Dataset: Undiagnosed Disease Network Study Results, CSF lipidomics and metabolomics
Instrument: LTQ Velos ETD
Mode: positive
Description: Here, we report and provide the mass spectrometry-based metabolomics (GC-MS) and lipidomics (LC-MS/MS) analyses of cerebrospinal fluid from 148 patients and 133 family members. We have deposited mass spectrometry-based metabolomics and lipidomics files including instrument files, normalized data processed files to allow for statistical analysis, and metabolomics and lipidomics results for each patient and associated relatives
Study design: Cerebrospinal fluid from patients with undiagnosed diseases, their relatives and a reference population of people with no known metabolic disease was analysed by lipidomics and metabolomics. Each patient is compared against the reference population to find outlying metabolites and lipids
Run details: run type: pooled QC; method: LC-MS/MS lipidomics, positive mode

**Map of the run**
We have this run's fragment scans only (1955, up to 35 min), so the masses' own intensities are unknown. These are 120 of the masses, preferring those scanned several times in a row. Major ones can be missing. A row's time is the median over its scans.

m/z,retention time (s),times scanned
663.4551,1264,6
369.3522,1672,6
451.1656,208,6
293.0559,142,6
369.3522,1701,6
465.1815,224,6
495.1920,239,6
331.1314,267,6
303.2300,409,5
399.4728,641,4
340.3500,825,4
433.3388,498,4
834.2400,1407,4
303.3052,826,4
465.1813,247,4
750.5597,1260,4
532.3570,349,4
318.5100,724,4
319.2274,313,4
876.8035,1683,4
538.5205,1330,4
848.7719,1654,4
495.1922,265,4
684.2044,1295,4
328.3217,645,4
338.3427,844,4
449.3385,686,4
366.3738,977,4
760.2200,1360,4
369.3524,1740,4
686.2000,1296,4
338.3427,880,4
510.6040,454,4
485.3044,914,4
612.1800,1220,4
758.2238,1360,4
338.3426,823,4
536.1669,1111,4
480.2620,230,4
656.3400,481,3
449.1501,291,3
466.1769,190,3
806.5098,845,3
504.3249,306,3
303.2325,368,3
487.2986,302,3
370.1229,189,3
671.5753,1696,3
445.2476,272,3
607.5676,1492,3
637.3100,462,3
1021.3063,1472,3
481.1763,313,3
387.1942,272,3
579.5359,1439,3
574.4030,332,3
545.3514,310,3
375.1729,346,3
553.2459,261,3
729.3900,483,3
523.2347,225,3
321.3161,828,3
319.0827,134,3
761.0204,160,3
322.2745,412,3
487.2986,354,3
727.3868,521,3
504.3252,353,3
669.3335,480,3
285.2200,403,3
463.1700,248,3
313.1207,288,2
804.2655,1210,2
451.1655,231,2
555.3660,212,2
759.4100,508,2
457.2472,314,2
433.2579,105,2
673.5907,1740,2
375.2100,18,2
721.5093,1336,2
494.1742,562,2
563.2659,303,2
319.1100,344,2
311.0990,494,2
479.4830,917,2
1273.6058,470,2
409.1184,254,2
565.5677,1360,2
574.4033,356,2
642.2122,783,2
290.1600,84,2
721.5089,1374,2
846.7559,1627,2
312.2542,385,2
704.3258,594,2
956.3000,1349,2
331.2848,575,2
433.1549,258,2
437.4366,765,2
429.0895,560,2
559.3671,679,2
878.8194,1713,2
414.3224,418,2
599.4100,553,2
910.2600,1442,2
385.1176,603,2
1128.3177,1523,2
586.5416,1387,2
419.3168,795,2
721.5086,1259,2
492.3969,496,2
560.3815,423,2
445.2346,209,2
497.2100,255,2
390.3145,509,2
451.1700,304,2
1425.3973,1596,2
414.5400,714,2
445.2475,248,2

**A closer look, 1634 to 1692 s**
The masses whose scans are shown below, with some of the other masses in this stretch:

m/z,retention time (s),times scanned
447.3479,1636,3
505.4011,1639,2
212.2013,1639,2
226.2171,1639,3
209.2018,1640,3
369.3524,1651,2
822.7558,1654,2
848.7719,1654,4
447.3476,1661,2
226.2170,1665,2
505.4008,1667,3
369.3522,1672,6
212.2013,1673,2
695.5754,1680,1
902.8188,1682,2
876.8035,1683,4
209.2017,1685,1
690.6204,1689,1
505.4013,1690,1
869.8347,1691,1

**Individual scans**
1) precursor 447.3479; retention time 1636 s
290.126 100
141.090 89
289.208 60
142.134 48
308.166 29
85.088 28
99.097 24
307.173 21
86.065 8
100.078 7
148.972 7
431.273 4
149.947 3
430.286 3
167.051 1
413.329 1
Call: Best ion formula, uncertain: C28H47O4+. A better scan would help confirm this. Much of the strong signal is not assigned to this ion.

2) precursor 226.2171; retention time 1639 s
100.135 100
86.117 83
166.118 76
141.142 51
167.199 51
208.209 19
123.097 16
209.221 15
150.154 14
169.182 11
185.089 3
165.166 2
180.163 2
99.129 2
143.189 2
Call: Best ion formula, uncertain: C14H28NO+. A better scan would help confirm this.

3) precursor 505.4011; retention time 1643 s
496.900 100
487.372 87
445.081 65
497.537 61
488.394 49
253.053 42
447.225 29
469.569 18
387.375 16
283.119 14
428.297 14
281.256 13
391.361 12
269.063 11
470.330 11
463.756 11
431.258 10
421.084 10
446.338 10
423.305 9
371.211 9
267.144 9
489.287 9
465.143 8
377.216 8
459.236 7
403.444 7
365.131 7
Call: Best ion formula, uncertain: C30H53N2O4+. A better scan would help confirm this.

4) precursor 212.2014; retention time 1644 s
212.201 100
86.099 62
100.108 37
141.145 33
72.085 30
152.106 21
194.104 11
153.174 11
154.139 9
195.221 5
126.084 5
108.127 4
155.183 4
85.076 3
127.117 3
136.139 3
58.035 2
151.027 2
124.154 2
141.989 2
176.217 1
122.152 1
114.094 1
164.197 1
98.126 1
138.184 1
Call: Composition C13H26NO+; not identified further. A better scan would help confirm this. Much of the strong signal is not assigned to this ion.

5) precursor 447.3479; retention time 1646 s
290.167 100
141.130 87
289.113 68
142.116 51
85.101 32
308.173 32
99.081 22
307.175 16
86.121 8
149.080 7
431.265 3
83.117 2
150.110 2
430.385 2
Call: Best ion formula, uncertain: C28H47O4+. A better scan would help confirm this. Much of the strong signal is not assigned to this ion.

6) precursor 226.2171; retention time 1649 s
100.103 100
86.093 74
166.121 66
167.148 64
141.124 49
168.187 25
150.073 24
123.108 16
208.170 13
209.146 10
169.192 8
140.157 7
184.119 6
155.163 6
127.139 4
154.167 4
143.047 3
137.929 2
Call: Best ion formula, uncertain: C14H28NO+. A better scan would help confirm this.

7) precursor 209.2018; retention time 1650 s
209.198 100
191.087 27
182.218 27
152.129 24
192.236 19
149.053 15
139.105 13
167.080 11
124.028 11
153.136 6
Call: Composition C13H25N2+; not identified further. A better scan would help confirm this.

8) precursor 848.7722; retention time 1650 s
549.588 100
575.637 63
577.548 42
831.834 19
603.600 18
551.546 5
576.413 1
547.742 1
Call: Best ion formula, uncertain: C53H102NO6+. A better scan would help confirm this.

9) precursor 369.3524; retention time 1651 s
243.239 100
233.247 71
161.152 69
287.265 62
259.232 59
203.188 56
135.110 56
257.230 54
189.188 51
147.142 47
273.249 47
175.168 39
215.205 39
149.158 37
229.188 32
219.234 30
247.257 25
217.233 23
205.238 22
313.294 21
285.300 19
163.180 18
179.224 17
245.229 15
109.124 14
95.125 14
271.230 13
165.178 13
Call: Composition C27H45+; not identified further. A better scan would help confirm this. Much of the strong signal is not assigned to this ion.

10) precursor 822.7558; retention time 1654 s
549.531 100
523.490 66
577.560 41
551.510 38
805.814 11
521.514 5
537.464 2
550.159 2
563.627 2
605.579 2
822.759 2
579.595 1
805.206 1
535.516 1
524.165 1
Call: Composition C51H100NO6+; not identified further. A better scan would help confirm this.

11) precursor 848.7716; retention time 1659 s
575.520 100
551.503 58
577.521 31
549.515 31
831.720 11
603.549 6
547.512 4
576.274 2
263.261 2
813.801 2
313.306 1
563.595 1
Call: Composition C53H102NO6+; not identified further.

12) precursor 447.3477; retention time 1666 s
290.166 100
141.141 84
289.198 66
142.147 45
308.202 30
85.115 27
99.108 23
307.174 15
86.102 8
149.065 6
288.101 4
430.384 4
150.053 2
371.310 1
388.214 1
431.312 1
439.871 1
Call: Best ion formula, uncertain: C28H47O4+. A better scan would help confirm this. Much of the strong signal is not assigned to this ion.

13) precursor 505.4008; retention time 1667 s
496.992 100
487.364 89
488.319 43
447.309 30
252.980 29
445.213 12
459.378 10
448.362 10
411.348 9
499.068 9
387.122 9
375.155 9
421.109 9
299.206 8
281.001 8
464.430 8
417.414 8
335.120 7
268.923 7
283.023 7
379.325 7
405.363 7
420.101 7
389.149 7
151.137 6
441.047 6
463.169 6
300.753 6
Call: Best ion formula, uncertain: C30H53N2O4+. A better scan would help confirm this.

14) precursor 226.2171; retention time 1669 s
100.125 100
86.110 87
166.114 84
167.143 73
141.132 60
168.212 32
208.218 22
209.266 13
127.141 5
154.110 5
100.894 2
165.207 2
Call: Best ion formula, uncertain: C14H28NO+. A better scan would help confirm this.

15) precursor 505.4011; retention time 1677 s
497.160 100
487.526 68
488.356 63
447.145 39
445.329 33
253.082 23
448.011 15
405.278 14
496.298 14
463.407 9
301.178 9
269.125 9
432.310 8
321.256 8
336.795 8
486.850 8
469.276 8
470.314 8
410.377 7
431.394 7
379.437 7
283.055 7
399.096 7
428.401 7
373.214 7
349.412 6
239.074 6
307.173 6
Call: Best ion formula, uncertain: C30H53N2O4+. A better scan would help confirm this.

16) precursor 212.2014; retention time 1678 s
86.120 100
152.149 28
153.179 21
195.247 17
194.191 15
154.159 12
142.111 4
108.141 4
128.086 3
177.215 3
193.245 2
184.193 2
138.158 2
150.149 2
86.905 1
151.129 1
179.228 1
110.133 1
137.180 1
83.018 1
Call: Best ion formula, uncertain: C13H26NO+.

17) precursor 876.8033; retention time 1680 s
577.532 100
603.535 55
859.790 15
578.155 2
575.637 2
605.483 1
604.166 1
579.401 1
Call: Best ion formula, uncertain: C55H106NO6+. A better scan would help confirm this.

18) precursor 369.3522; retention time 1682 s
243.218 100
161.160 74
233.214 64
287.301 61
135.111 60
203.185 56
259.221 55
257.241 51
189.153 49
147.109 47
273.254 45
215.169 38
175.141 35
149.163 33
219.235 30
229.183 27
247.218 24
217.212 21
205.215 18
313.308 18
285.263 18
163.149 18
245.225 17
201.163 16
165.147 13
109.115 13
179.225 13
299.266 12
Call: Best ion formula, uncertain: C27H45+. A better scan would help confirm this. Much of the strong signal is not assigned to this ion.

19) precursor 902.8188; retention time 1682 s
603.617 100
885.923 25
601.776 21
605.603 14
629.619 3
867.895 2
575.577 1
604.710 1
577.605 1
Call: Best ion formula, uncertain: C57H108NO6+. A better scan would help confirm this.

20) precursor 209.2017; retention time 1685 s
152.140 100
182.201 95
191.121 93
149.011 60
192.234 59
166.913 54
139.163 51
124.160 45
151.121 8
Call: Composition C13H25N2+; not identified further. A better scan would help confirm this.

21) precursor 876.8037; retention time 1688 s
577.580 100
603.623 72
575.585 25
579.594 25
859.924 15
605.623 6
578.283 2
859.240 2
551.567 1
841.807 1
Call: Composition C55H106NO6+; not identified further. A better scan would help confirm this.

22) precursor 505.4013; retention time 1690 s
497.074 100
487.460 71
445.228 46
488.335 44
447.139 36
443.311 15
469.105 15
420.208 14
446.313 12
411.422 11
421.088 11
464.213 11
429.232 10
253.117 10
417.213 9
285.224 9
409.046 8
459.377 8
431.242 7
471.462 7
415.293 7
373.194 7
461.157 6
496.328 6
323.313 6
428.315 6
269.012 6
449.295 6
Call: Best ion formula, uncertain: C30H53N2O4+. A better scan would help confirm this.

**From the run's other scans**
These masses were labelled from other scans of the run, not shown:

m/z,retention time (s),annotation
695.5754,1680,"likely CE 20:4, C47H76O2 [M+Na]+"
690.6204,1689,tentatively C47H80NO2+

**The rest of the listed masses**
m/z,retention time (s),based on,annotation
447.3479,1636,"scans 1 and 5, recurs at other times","tentatively C28H47O4+ (the spectrum may be mixed) (perhaps background, or a peak's tail)"
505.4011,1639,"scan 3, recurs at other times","tentatively C30H53N2O4+ (perhaps background, or a peak's tail)"
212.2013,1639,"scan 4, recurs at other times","probably C13H26NO+ (the spectrum may be mixed) (perhaps background, or a peak's tail)"
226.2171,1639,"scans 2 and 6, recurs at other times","tentatively C14H28NO+ (perhaps background, or a peak's tail)"
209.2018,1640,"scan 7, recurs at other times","probably C13H25N2+ (perhaps background, or a peak's tail)"
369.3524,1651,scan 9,probably C27H45+ (the spectrum may be mixed)
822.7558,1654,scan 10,probably C51H100NO6+
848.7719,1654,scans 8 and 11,tentatively C53H102NO6+
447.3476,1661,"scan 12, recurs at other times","tentatively C28H47O4+ (the spectrum may be mixed) (perhaps background, or a peak's tail)"
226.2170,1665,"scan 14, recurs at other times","tentatively C14H28NO+ (perhaps background, or a peak's tail)"
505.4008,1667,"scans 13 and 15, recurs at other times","tentatively C30H53N2O4+ (perhaps background, or a peak's tail)"
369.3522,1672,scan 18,tentatively C27H45+ (the spectrum may be mixed)
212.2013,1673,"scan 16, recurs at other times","tentatively C13H26NO+ (perhaps background, or a peak's tail)"
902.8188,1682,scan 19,tentatively C57H108NO6+
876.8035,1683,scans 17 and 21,tentatively C55H106NO6+
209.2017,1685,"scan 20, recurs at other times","probably C13H25N2+ (perhaps background, or a peak's tail)"
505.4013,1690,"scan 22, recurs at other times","tentatively C30H53N2O4+ (perhaps background, or a peak's tail)"
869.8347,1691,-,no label